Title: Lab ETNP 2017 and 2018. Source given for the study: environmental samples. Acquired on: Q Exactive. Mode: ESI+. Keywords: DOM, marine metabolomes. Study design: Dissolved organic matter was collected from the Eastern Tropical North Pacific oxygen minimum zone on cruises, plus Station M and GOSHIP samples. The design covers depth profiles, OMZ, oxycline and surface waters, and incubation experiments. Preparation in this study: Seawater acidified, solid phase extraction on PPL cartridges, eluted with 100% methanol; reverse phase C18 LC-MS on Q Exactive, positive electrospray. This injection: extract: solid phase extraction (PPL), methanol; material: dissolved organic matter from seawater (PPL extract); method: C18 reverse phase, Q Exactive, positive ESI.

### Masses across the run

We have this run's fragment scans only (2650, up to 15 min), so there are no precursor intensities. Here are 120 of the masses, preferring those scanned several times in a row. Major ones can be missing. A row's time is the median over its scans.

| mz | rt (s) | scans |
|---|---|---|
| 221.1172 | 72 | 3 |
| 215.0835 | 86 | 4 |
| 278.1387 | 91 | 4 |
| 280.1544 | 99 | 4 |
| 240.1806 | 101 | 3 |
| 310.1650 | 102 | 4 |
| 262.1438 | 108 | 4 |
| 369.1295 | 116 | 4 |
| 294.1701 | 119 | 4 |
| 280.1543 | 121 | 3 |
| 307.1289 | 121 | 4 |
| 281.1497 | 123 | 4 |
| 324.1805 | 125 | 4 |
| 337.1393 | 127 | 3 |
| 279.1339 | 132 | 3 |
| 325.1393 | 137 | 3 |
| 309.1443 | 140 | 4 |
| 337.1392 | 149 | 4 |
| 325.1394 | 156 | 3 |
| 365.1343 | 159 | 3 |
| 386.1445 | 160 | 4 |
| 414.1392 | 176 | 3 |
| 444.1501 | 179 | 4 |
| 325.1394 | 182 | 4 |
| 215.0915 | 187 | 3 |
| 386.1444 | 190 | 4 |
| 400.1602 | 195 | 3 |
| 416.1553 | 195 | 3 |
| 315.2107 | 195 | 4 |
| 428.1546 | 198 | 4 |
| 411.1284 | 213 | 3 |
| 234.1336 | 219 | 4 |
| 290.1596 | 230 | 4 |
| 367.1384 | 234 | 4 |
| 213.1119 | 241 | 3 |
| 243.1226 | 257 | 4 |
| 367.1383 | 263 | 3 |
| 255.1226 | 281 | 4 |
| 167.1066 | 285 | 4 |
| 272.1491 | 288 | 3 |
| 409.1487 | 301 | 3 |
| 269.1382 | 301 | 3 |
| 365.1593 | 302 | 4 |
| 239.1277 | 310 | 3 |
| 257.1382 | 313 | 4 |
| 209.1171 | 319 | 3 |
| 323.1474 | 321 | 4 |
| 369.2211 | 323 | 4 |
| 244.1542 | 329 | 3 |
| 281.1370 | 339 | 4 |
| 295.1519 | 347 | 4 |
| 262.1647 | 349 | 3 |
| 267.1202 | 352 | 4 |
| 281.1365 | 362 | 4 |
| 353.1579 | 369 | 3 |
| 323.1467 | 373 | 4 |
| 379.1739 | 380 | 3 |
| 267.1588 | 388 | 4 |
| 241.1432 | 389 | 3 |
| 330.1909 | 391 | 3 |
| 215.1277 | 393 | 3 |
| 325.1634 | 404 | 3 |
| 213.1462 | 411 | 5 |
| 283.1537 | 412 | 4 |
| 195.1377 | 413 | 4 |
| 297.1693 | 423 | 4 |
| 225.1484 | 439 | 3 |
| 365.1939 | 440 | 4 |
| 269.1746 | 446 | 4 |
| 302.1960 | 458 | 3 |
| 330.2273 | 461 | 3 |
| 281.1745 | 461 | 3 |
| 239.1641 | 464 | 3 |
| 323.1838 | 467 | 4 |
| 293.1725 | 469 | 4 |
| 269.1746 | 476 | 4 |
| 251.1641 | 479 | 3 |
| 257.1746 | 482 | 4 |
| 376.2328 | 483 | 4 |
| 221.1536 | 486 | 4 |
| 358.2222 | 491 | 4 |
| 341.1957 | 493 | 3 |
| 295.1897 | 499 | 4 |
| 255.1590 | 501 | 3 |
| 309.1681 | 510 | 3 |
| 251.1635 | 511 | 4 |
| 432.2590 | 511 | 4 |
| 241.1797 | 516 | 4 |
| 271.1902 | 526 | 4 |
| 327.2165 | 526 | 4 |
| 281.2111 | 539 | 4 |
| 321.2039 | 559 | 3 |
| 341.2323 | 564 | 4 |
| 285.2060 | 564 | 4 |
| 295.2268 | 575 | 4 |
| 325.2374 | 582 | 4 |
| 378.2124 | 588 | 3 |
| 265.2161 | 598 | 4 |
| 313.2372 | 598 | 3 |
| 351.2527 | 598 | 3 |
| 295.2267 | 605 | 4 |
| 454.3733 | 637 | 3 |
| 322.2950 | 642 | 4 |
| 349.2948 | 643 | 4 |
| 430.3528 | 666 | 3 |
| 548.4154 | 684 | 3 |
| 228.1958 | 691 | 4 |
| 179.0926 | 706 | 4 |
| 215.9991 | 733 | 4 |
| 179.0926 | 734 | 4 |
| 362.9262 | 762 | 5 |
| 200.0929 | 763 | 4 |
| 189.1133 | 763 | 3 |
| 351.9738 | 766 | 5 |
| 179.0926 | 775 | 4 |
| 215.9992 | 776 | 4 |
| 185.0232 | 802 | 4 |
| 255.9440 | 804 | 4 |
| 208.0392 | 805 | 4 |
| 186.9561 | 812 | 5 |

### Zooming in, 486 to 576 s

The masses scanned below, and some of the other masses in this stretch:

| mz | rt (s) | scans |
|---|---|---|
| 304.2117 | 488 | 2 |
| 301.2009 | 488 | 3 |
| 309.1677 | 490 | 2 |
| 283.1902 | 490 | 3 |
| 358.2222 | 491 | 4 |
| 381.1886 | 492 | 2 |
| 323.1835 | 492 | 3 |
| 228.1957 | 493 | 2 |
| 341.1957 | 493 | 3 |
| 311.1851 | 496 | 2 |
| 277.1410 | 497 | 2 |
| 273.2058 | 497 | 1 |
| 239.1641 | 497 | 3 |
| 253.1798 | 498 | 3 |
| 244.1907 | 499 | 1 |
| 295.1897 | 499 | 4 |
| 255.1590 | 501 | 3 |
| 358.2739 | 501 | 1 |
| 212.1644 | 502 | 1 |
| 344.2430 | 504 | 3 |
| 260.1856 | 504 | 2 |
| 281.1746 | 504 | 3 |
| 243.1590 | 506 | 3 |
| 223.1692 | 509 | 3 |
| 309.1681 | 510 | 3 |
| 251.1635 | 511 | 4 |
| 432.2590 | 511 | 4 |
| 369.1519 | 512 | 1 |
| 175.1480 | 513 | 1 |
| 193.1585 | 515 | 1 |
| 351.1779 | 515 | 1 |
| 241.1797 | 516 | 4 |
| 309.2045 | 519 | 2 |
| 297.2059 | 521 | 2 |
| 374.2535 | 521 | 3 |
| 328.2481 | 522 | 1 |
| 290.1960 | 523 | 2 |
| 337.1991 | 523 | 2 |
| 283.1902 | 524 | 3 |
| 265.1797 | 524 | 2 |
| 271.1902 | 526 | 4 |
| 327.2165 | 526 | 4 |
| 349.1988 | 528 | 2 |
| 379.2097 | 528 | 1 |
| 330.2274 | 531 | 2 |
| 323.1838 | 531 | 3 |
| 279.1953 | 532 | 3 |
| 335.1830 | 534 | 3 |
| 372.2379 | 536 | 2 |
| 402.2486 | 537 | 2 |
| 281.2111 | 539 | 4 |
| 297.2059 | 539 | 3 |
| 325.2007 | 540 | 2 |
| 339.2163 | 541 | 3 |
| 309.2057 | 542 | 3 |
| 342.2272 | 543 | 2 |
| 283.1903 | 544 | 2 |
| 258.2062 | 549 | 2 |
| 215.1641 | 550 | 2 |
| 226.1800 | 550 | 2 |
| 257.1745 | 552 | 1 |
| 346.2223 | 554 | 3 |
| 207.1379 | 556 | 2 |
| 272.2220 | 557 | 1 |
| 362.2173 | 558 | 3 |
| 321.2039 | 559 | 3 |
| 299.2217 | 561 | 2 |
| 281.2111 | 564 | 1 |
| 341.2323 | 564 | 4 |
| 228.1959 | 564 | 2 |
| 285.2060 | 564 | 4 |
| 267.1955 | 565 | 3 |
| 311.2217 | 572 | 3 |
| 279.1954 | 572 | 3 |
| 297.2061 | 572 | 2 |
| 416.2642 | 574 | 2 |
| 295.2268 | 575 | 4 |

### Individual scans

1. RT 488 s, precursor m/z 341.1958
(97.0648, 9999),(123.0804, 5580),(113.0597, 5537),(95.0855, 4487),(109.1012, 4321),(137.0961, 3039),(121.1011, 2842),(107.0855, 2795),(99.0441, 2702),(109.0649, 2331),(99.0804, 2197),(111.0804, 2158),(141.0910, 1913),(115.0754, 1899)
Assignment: Ion formula probably C18H29O6+. (p = 0.80).
Peaks: 141.0910 = C8H13O2+; 115.0754 = C6H11O2+; 113.0597 = C6H9O2+; 111.0804 = C7H11O+; 109.1012 = C8H13+; 109.0649 = C7H9O+; 107.0855 = C8H11+; 99.0804 = C6H11O+; 99.0441 = C5H7O2+; 97.0648 = C6H9O+; 95.0855 = C7H11+

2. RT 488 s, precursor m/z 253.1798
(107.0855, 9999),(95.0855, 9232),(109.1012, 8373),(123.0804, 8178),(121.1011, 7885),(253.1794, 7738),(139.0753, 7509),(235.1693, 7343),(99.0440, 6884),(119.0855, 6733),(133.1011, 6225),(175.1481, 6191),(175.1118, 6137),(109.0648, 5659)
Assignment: Ion formula C15H25O3+; adduct and structure open. (p = 1.00).
Peaks: 253.1794 = C15H25O3+ precursor; 235.1693 = C15H23O2+; 175.1481 = C13H19+; 175.1118 = C12H15O+; 139.0753 = C8H11O2+; 119.0855 = C9H11+; 109.1012 = C8H13+; 109.0648 = C7H9O+; 107.0855 = C8H11+; 99.0440 = C5H7O2+; 95.0855 = C7H11+

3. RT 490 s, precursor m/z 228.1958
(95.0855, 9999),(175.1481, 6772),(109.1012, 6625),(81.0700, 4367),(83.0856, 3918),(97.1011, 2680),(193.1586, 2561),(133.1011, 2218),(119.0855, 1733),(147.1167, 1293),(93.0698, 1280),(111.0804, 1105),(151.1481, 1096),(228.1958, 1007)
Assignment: Ion formula C13H26NO2+; adduct and structure open. (p = 1.00). Likely class: Fatty Acyls.
Peaks: 228.1958 = C13H26NO2+ precursor; 193.1586 = C13H21O+; 175.1481 = C13H19+; 151.1481 = C11H19+; 147.1167 = C11H15+; 119.0855 = C9H11+; 111.0804 = C7H11O+; 109.1012 = C8H13+; 97.1011 = C7H13+; 95.0855 = C7H11+; 93.0698 = C7H9+; 83.0856 = C6H11+; 81.0700 = C6H9+

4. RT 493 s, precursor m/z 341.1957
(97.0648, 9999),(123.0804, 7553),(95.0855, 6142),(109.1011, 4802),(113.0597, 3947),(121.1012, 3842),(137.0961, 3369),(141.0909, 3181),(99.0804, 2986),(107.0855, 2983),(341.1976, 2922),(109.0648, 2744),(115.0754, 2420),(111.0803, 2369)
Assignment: Ion formula probably C18H29O6+. (p = 0.80).
Peaks: 341.1976 = C18H29O6+ precursor; 141.0909 = C8H13O2+; 115.0754 = C6H11O2+; 113.0597 = C6H9O2+; 111.0803 = C7H11O+; 109.1011 = C8H13+; 109.0648 = C7H9O+; 107.0855 = C8H11+; 99.0804 = C6H11O+; 97.0648 = C6H9O+; 95.0855 = C7H11+

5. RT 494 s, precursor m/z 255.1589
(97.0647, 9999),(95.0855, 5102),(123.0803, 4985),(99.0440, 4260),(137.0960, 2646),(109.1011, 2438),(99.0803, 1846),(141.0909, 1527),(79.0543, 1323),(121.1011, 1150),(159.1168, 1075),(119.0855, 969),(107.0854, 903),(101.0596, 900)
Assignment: Ion formula C14H23O4+; adduct and structure open. (p = 0.99).
Peaks: 159.1168 = C12H15+; 141.0909 = C8H13O2+; 119.0855 = C9H11+; 109.1011 = C8H13+; 107.0854 = C8H11+; 101.0596 = C5H9O2+; 99.0803 = C6H11O+; 99.0440 = C5H7O2+; 97.0647 = C6H9O+; 95.0855 = C7H11+; 79.0543 = C6H7+

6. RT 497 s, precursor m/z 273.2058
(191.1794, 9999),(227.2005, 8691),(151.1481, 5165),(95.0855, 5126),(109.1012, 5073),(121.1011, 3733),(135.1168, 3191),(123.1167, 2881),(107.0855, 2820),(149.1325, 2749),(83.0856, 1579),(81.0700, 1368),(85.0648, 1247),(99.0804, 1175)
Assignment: Likely formula C15H28O4 ([M+H]+, ion C15H29O4+). (p = 0.96).
Peaks: 227.2005 = C14H27O2+; 191.1794 = C14H23+; 151.1481 = C11H19+; 149.1325 = C11H17+; 135.1168 = C10H15+; 109.1012 = C8H13+; 107.0855 = C8H11+; 99.0804 = C6H11O+; 95.0855 = C7H11+; 85.0648 = C5H9O+; 83.0856 = C6H11+; 81.0700 = C6H9+

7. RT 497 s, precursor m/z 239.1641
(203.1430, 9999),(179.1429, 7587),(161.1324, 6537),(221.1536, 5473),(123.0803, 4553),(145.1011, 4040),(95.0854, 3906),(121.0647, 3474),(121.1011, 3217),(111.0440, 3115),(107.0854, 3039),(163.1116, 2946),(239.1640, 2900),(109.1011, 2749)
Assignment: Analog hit: 5-hydroxyculmorin | CC1(C)C(O)CCC2(C)C3C(O)CC2(C)C(O)C31 | [M+H-H2O]+ | delta +1.9793 | +O -CH2. Ion formula C14H23O3+. The link is tentative.
Peaks: 239.1640 = C14H23O3+ precursor; 221.1536 = C14H21O2+; 203.1430 = C14H19O+; 179.1429 = C12H19O+; 163.1116 = C11H15O+; 161.1324 = C12H17+; 145.1011 = C11H13+; 121.0647 = C8H9O+; 111.0440 = C6H7O2+; 109.1011 = C8H13+; 107.0854 = C8H11+; 95.0854 = C7H11+

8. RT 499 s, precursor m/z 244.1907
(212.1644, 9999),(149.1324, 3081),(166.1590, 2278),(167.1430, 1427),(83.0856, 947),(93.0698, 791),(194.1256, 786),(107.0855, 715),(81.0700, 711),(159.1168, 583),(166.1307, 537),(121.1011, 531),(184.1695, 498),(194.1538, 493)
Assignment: Likely formula C13H25NO3 ([M+H]+, ion C13H26NO3+). (p = 1.00). Likely class: Fatty Acyls.
Peaks: 212.1644 = C12H22NO2+; 194.1538 = C12H20NO+; 184.1695 = C11H22NO+; 167.1430 = C11H19O+; 166.1590 = C11H20N+; 159.1168 = C12H15+; 149.1324 = C11H17+; 107.0855 = C8H11+; 93.0698 = C7H9+; 83.0856 = C6H11+; 81.0700 = C6H9+

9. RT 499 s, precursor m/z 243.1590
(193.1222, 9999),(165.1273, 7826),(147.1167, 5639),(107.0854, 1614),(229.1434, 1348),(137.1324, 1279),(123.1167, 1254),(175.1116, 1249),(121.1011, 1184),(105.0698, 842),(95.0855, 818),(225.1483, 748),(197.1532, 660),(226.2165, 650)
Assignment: Ion formula C13H23O4+; adduct and structure open. (p = 1.00).
Peaks: 229.1434 = C12H21O4+; 225.1483 = C13H21O3+; 197.1532 = C12H21O2+; 193.1222 = C12H17O2+; 175.1116 = C12H15O+; 165.1273 = C11H17O+; 147.1167 = C11H15+; 137.1324 = C10H17+; 107.0854 = C8H11+; 105.0698 = C8H9+; 95.0855 = C7H11+

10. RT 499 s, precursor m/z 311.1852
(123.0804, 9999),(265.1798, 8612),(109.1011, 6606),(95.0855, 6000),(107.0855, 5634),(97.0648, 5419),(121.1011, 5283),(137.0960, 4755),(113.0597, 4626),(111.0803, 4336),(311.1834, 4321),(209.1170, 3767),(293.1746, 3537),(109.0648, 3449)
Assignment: Ion formula probably C17H27O5+. (p = 0.59).
Peaks: 311.1834 = C17H27O5+ precursor; 293.1746 = C17H25O4+; 265.1798 = C16H25O3+; 209.1170 = C12H17O3+; 113.0597 = C6H9O2+; 111.0803 = C7H11O+; 109.1011 = C8H13+; 109.0648 = C7H9O+; 107.0855 = C8H11+; 97.0648 = C6H9O+; 95.0855 = C7H11+

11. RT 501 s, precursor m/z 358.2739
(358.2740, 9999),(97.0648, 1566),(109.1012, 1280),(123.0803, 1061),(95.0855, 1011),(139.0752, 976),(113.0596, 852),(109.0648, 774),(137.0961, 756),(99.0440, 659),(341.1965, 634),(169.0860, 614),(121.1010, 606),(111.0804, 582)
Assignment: Likely formula C23H35NO2 ([M+H]+, ion C23H36NO2+). (p = 0.71).
Peaks: 358.2740 = C23H36NO2+ precursor; 139.0752 = C8H11O2+; 113.0596 = C6H9O2+; 111.0804 = C7H11O+; 109.1012 = C8H13+; 109.0648 = C7H9O+; 99.0440 = C5H7O2+; 97.0648 = C6H9O+; 95.0855 = C7H11+

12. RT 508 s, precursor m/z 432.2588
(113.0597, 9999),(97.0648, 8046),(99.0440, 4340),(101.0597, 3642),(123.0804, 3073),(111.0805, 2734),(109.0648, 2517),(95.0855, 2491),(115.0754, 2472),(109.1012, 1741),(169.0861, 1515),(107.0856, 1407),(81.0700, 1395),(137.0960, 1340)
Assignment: Likely formula C21H34O8 ([M+NH4]+, ion C21H38NO8+). (p = 0.79).
Peaks: 169.0861 = C9H13O3+; 115.0754 = C6H11O2+; 113.0597 = C6H9O2+; 111.0805 = C7H11O+; 109.1012 = C8H13+; 109.0648 = C7H9O+; 107.0856 = C8H11+; 101.0597 = C5H9O2+; 99.0440 = C5H7O2+; 97.0648 = C6H9O+; 95.0855 = C7H11+; 81.0700 = C6H9+

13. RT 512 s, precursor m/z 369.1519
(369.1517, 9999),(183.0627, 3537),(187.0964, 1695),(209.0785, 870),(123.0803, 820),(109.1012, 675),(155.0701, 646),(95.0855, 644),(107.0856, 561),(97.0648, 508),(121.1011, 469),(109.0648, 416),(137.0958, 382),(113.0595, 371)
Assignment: Ion formula probably C16H26NaO8+. This spectrum alone may not be enough to confirm it. (p = 0.74).
Peaks: 369.1517 = C16H26NaO8+ precursor; 209.0785 = C9H14NaO4+; 187.0964 = C9H15O4+; 183.0627 = C7H12NaO4+; 155.0701 = C8H11O3+; 113.0595 = C6H9O2+; 109.1012 = C8H13+; 109.0648 = C7H9O+; 107.0856 = C8H11+; 97.0648 = C6H9O+; 95.0855 = C7H11+

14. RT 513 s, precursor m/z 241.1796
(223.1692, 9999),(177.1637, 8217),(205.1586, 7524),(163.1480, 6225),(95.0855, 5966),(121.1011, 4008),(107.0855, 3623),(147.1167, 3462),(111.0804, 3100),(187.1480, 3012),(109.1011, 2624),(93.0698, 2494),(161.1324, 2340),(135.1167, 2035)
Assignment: Likely formula C14H24O3 ([M+H]+, ion C14H25O3+). (p = 0.94).
Peaks: 223.1692 = C14H23O2+; 205.1586 = C14H21O+; 187.1480 = C14H19+; 177.1637 = C13H21+; 163.1480 = C12H19+; 161.1324 = C12H17+; 147.1167 = C11H15+; 135.1167 = C10H15+; 111.0804 = C7H11O+; 109.1011 = C8H13+; 107.0855 = C8H11+; 95.0855 = C7H11+; 93.0698 = C7H9+

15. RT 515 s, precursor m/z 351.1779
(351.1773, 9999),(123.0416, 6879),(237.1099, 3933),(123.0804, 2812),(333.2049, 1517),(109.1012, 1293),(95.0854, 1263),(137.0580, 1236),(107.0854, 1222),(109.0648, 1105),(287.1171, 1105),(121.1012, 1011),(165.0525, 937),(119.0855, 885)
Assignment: Ion formula C17H28NaO6+; adduct and structure open. This ion alone may not settle the call. (p = 0.91).
Peaks: 351.1773 = C17H28NaO6+ precursor; 237.1099 = C11H18NaO4+; 165.0525 = C7H10NaO3+; 137.0580 = C6H10NaO2+; 123.0416 = C5H8NaO2+; 119.0855 = C9H11+; 109.1012 = C8H13+; 109.0648 = C7H9O+; 107.0854 = C8H11+; 95.0854 = C7H11+

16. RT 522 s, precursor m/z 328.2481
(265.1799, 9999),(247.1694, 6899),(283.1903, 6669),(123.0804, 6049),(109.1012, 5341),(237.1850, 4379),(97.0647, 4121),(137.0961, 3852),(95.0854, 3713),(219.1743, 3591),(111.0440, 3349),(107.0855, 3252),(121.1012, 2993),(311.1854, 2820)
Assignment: Likely formula C18H30O4 ([M+NH4]+, ion C18H34NO4+). (p = 0.85).
Peaks: 283.1903 = C16H27O4+; 265.1799 = C16H25O3+; 247.1694 = C16H23O2+; 237.1850 = C15H25O2+; 219.1743 = C15H23O+; 111.0440 = C6H7O2+; 109.1012 = C8H13+; 107.0855 = C8H11+; 97.0647 = C6H9O+; 95.0854 = C7H11+

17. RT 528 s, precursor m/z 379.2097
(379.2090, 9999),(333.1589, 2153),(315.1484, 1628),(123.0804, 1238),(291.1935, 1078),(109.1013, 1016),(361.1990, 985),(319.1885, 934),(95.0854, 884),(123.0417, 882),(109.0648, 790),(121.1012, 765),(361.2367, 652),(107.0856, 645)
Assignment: Ion formula probably C19H32NaO6+. This ion alone may not settle the call. (p = 0.76).
Peaks: 379.2090 = C19H32NaO6+ precursor; 361.1990 = C19H30NaO5+; 319.1885 = C17H28NaO4+; 291.1935 = C16H28NaO3+; 123.0417 = C5H8NaO2+; 109.1013 = C8H13+; 109.0648 = C7H9O+; 107.0856 = C8H11+; 95.0854 = C7H11+

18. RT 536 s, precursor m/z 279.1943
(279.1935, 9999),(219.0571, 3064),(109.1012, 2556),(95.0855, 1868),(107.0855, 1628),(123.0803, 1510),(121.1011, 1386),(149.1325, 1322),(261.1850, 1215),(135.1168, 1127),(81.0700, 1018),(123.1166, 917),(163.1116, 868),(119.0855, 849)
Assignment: By mass alone: 163.1116 C11H15O+, 149.1325 C11H17+, 135.1168 C10H15+, 119.0855 C9H11+, 109.1012 C8H13+, 107.0855 C8H11+, 95.0855 C7H11+, 81.0700 C6H9+. No confident formula. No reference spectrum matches.

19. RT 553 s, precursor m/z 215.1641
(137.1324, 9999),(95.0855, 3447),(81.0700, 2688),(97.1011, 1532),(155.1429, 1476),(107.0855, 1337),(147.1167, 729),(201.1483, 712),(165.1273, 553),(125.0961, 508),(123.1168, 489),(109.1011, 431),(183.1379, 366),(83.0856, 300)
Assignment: Likely formula C12H22O3 ([M+H]+, ion C12H23O3+). (p = 0.96).
Peaks: 201.1483 = C11H21O3+; 165.1273 = C11H17O+; 155.1429 = C10H19O+; 147.1167 = C11H15+; 137.1324 = C10H17+; 125.0961 = C8H13O+; 109.1011 = C8H13+; 107.0855 = C8H11+; 97.1011 = C7H13+; 95.0855 = C7H11+; 81.0700 = C6H9+

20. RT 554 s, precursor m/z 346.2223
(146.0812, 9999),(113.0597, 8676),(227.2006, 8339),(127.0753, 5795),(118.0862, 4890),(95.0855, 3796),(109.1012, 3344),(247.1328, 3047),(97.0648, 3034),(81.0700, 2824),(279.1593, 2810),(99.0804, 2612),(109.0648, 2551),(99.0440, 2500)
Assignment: Ion formula probably C17H32NO6+. (p = 0.88).
Peaks: 279.1593 = C16H23O4+; 247.1328 = C15H19O3+; 227.2006 = C14H27O2+; 146.0812 = C6H12NO3+; 127.0753 = C7H11O2+; 118.0862 = C5H12NO2+; 113.0597 = C6H9O2+; 109.1012 = C8H13+; 109.0648 = C7H9O+; 99.0804 = C6H11O+; 99.0440 = C5H7O2+; 97.0648 = C6H9O+; 95.0855 = C7H11+; 81.0700 = C6H9+

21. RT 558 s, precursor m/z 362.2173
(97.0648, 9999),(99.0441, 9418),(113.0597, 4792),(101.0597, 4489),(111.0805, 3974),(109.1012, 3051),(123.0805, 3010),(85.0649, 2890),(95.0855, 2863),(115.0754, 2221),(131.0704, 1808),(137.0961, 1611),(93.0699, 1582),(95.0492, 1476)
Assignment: Likely formula C17H28O7 ([M+NH4]+, ion C17H32NO7+). (p = 0.77).
Peaks: 131.0704 = C6H11O3+; 115.0754 = C6H11O2+; 113.0597 = C6H9O2+; 111.0805 = C7H11O+; 109.1012 = C8H13+; 101.0597 = C5H9O2+; 99.0441 = C5H7O2+; 97.0648 = C6H9O+; 95.0855 = C7H11+; 95.0492 = C6H7O+; 93.0699 = C7H9+; 85.0649 = C5H9O+

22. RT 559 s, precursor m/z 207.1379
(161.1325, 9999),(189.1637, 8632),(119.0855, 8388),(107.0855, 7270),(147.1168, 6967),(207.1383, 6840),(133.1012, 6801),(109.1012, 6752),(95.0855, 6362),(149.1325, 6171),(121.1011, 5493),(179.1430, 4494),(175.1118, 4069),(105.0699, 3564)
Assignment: Ion formula C13H19O2+; adduct and structure open. (p = 1.00).
Peaks: 207.1383 = C13H19O2+ precursor; 179.1430 = C12H19O+; 175.1118 = C12H15O+; 161.1325 = C12H17+; 149.1325 = C11H17+; 147.1168 = C11H15+; 119.0855 = C9H11+; 109.1012 = C8H13+; 107.0855 = C8H11+; 105.0699 = C8H9+; 95.0855 = C7H11+

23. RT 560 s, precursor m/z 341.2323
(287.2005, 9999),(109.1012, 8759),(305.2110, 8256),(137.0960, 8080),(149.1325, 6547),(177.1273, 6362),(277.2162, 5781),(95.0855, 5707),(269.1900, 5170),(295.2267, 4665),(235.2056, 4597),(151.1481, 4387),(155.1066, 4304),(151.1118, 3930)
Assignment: Ion formula C19H33O5+; adduct and structure open. (p = 0.92).
Peaks: 305.2110 = C19H29O3+; 295.2267 = C18H31O3+; 287.2005 = C19H27O2+; 277.2162 = C18H29O2+; 269.1900 = C19H25O+; 235.2056 = C16H27O+; 177.1273 = C12H17O+; 155.1066 = C9H15O2+; 151.1481 = C11H19+; 151.1118 = C10H15O+; 149.1325 = C11H17+; 109.1012 = C8H13+; 95.0855 = C7H11+

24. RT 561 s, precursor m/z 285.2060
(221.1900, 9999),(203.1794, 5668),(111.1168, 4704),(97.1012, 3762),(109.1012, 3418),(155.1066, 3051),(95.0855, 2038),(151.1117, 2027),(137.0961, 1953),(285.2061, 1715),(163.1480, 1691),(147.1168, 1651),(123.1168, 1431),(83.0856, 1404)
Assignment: Ion formula C16H29O4+; adduct and structure open. (p = 0.99).
Peaks: 285.2061 = C16H29O4+ precursor; 221.1900 = C15H25O+; 203.1794 = C15H23+; 163.1480 = C12H19+; 155.1066 = C9H15O2+; 151.1117 = C10H15O+; 147.1168 = C11H15+; 111.1168 = C8H15+; 109.1012 = C8H13+; 97.1012 = C7H13+; 95.0855 = C7H11+; 83.0856 = C6H11+

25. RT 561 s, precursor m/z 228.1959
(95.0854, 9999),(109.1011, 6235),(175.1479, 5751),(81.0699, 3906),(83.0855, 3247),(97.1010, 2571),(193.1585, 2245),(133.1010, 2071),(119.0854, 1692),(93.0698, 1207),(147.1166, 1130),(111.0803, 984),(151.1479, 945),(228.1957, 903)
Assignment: Ion formula C13H26NO2+; adduct and structure open. (p = 1.00). Likely class: Fatty Acyls.
Peaks: 228.1957 = C13H26NO2+ precursor; 193.1585 = C13H21O+; 175.1479 = C13H19+; 151.1479 = C11H19+; 147.1166 = C11H15+; 119.0854 = C9H11+; 111.0803 = C7H11O+; 109.1011 = C8H13+; 97.1010 = C7H13+; 95.0854 = C7H11+; 93.0698 = C7H9+; 83.0855 = C6H11+; 81.0699 = C6H9+

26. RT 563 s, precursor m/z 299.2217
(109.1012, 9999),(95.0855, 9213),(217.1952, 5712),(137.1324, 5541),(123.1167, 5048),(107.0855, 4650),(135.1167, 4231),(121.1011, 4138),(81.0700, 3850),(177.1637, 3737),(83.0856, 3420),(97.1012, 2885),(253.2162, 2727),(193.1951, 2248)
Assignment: Likely formula C17H30O4 ([M+H]+, ion C17H31O4+). (p = 0.85).
Peaks: 253.2162 = C16H29O2+; 217.1952 = C16H25+; 193.1951 = C14H25+; 177.1637 = C13H21+; 137.1324 = C10H17+; 135.1167 = C10H15+; 109.1012 = C8H13+; 107.0855 = C8H11+; 97.1012 = C7H13+; 95.0855 = C7H11+; 83.0856 = C6H11+; 81.0700 = C6H9+

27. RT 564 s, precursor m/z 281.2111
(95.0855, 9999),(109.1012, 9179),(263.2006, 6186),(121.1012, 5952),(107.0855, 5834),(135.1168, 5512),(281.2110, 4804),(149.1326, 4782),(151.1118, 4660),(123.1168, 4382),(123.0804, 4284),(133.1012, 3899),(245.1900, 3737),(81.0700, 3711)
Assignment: Comes out with scan 26, and the two masses fit one molecule, C17H30O4, as [M+H]+ there and [M+H-H2O]+ here. That would make the ion C17H29O3+.
Peaks: 281.2110 = C17H29O3+ precursor; 263.2006 = C17H27O2+; 245.1900 = C17H25O+; 151.1118 = C10H15O+; 149.1326 = C11H17+; 135.1168 = C10H15+; 109.1012 = C8H13+; 107.0855 = C8H11+; 95.0855 = C7H11+; 81.0700 = C6H9+

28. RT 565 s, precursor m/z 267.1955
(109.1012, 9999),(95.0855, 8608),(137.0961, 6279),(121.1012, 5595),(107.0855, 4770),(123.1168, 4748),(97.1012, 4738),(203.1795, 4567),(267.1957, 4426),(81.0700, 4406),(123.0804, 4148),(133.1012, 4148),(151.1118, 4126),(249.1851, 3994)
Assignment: Ion formula C16H27O3+; adduct and structure open. (p = 0.97).
Peaks: 267.1957 = C16H27O3+ precursor; 249.1851 = C16H25O2+; 203.1795 = C15H23+; 151.1118 = C10H15O+; 109.1012 = C8H13+; 107.0855 = C8H11+; 97.1012 = C7H13+; 95.0855 = C7H11+; 81.0700 = C6H9+

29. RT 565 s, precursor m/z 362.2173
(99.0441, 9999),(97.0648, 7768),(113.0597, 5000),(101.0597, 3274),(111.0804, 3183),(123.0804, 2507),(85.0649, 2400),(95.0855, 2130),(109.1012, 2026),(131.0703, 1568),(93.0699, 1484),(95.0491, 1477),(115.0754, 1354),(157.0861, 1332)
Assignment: Likely formula C17H28O7 ([M+NH4]+, ion C17H32NO7+). (p = 0.76).
Peaks: 157.0861 = C8H13O3+; 131.0703 = C6H11O3+; 115.0754 = C6H11O2+; 113.0597 = C6H9O2+; 111.0804 = C7H11O+; 109.1012 = C8H13+; 101.0597 = C5H9O2+; 99.0441 = C5H7O2+; 97.0648 = C6H9O+; 95.0855 = C7H11+; 95.0491 = C6H7O+; 93.0699 = C7H9+; 85.0649 = C5H9O+

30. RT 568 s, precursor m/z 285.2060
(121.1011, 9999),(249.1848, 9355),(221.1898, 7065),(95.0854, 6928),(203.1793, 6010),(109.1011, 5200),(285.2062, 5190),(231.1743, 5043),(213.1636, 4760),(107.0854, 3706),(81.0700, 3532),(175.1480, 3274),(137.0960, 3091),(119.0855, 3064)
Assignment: Ion formula C16H29O4+; adduct and structure open. (p = 1.00).
Peaks: 285.2062 = C16H29O4+ precursor; 249.1848 = C16H25O2+; 231.1743 = C16H23O+; 221.1898 = C15H25O+; 213.1636 = C16H21+; 203.1793 = C15H23+; 175.1480 = C13H19+; 119.0855 = C9H11+; 109.1011 = C8H13+; 107.0854 = C8H11+; 95.0854 = C7H11+; 81.0700 = C6H9+

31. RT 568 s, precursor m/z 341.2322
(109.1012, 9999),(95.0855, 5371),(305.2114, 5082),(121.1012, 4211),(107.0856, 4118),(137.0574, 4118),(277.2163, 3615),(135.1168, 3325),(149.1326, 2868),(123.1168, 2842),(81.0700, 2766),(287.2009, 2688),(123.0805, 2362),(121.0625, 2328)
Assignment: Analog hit: Acaranoic acid | CCCCCCCCCCC1CC(C(=O)O)C(C)C(=O)O1 | [M+H]+ | delta +42.0106 | +C2H2O. That gives C19H32O5 ([M+H]+). The formula is firmer than the structure.
Peaks: 305.2114 = C19H29O3+; 287.2009 = C19H27O2+; 277.2163 = C18H29O2+; 149.1326 = C11H17+; 135.1168 = C10H15+; 109.1012 = C8H13+; 107.0856 = C8H11+; 95.0855 = C7H11+; 81.0700 = C6H9+

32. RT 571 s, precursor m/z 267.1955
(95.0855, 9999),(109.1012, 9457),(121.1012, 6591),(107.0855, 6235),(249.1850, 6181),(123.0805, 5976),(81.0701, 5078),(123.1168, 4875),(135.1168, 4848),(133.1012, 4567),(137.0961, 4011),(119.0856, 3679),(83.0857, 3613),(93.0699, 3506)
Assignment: Ion formula C16H27O3+; adduct and structure open. (p = 0.97).
Peaks: 249.1850 = C16H25O2+; 135.1168 = C10H15+; 119.0856 = C9H11+; 109.1012 = C8H13+; 107.0855 = C8H11+; 95.0855 = C7H11+; 93.0699 = C7H9+; 83.0857 = C6H11+; 81.0701 = C6H9+

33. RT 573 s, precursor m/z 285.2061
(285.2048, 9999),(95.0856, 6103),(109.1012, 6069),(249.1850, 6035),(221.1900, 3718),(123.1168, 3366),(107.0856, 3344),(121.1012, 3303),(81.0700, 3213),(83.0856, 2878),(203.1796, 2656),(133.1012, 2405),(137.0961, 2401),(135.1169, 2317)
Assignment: Ion formula C16H29O4+; adduct and structure open. (p = 1.00).
Peaks: 285.2048 = C16H29O4+ precursor; 249.1850 = C16H25O2+; 221.1900 = C15H25O+; 203.1796 = C15H23+; 135.1169 = C10H15+; 109.1012 = C8H13+; 107.0856 = C8H11+; 95.0856 = C7H11+; 83.0856 = C6H11+; 81.0700 = C6H9+

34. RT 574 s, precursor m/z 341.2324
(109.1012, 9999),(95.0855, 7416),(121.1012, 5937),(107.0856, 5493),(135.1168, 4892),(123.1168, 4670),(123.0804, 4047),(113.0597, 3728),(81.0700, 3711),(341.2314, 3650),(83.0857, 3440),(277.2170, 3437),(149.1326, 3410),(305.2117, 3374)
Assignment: Ion formula C19H33O5+; adduct and structure open. (p = 0.99).
Peaks: 341.2314 = C19H33O5+ precursor; 305.2117 = C19H29O3+; 277.2170 = C18H29O2+; 149.1326 = C11H17+; 135.1168 = C10H15+; 113.0597 = C6H9O2+; 109.1012 = C8H13+; 107.0856 = C8H11+; 95.0855 = C7H11+; 83.0857 = C6H11+; 81.0700 = C6H9+

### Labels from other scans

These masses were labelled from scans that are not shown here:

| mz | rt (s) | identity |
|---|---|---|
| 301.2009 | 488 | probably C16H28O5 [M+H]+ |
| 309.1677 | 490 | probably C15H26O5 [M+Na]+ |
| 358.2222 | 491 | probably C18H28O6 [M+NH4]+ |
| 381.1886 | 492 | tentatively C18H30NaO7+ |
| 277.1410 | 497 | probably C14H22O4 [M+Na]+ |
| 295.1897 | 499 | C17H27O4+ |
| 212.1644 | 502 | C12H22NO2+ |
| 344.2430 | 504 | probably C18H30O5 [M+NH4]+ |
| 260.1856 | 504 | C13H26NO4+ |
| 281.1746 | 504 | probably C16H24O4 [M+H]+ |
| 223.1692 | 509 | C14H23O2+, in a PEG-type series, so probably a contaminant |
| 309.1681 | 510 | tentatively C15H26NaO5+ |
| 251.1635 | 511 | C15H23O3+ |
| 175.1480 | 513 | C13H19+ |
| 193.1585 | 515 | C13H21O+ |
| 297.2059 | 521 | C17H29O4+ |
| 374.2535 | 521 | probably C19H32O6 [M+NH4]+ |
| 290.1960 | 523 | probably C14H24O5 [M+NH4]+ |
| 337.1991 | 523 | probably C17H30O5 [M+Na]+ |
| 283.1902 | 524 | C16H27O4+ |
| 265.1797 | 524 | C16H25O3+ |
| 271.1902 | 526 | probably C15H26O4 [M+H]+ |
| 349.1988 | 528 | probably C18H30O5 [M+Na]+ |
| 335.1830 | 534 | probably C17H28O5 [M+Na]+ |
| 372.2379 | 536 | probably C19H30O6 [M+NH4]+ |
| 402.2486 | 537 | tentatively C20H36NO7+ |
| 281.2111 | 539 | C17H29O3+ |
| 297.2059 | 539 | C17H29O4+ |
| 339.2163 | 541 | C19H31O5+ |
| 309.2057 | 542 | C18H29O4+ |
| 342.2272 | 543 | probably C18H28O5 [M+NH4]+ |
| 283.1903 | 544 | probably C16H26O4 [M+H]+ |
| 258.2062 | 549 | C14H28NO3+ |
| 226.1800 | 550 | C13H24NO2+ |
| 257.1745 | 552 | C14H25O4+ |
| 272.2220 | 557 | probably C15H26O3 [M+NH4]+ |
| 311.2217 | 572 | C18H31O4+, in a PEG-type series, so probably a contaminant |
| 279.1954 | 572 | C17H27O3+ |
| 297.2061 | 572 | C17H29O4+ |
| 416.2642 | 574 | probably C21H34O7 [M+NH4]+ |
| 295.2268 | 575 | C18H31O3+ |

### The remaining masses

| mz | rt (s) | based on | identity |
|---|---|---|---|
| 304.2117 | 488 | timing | probably [M+NH4]+ of the molecule that gives 309.1677 (C15H26O5) |
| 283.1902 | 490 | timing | probably [M+H-H2O]+ of the molecule that gives 301.2009 (C16H28O5) |
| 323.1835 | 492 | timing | probably [M+Na]+ of the molecule that gives 301.2009 (C16H28O5) |
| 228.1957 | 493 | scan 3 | C13H26NO2+ |
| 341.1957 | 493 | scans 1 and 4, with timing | probably [M+H]+ of the molecule that gives 358.2222 (C18H28O6) |
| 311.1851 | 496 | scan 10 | tentatively C17H27O5+ |
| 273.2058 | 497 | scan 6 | probably C15H28O4 [M+H]+ |
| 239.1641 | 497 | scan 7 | C14H23O3+ |
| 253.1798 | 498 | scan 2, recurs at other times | C15H25O3+ (perhaps background, or a peak's tail) |
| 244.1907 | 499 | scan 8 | probably C13H25NO3 [M+H]+ |
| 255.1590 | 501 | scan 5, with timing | probably [M+H]+ of the molecule that gives 277.1410 (C14H22O4) |
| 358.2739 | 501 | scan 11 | probably C23H35NO2 [M+H]+ |
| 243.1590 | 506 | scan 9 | C13H23O4+ |
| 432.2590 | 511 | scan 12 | probably C21H34O8 [M+NH4]+ |
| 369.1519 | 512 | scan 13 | tentatively C16H26NaO8+ |
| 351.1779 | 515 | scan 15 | probably C17H28NaO6+ |
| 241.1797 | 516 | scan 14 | probably C14H24O3 [M+H]+ |
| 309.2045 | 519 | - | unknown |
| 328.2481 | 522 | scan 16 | probably C18H30O4 [M+NH4]+ |
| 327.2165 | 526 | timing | probably [M+H]+ of the molecule that gives 349.1988 (C18H30O5) |
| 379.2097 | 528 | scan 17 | tentatively C19H32NaO6+ |
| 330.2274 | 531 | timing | probably [M+NH4]+ of the molecule that gives 335.1830 (C17H28O5) |
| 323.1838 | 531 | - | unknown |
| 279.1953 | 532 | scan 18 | unknown |
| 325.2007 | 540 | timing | probably [M+H]+ of the molecule that gives 342.2272 (C18H28O5) |
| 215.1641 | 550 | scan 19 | probably C12H22O3 [M+H]+ |
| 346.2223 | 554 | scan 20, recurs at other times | tentatively C17H32NO6+ (perhaps background, or a peak's tail) |
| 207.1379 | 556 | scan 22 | C13H19O2+ |
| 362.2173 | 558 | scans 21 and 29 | probably C17H28O7 [M+NH4]+ |
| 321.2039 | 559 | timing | probably [M+Na]+ of the molecule that gives 299.2217 (C17H30O4) |
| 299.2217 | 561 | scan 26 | probably C17H30O4 [M+H]+ |
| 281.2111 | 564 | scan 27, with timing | probably [M+H-H2O]+ of the molecule that gives 299.2217 (C17H30O4) |
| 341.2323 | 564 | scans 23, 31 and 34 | probably C19H32O5 [M+H]+ |
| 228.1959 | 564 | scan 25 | C13H26NO2+ |
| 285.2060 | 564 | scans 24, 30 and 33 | C16H29O4+ |
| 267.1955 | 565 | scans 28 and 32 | C16H27O3+, in a PEG-type series, so probably a contaminant |

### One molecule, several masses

- At 488 s, 3 masses probably come from one molecule, C16H28O5: 301.2009 [M+H]+, 323.1835 [M+Na]+ and 283.1902 [M+H-H2O]+.
- At 490 s, 2 masses probably come from one molecule, C15H26O5: 309.1677 [M+Na]+ and 304.2117 [M+NH4]+.
- At 491 s, 2 masses probably come from one molecule, C18H28O6: 358.2222 [M+NH4]+ and 341.1957 [M+H]+.
- At 497 s, 2 masses probably come from one molecule, C14H22O4: 277.1410 [M+Na]+ and 255.1590 [M+H]+.
- At 528 s, 2 masses probably come from one molecule, C18H30O5: 349.1988 [M+Na]+ and 327.2165 [M+H]+.
- At 534 s, 2 masses probably come from one molecule, C17H28O5: 335.1830 [M+Na]+ and 330.2274 [M+NH4]+.
- At 543 s, 2 masses probably come from one molecule, C18H28O5: 342.2272 [M+NH4]+ and 325.2007 [M+H]+.
- At 561 s, 3 masses probably come from one molecule, C17H30O4: 299.2217 [M+H]+, 321.2039 [M+Na]+ and 281.2111 [M+H-H2O]+.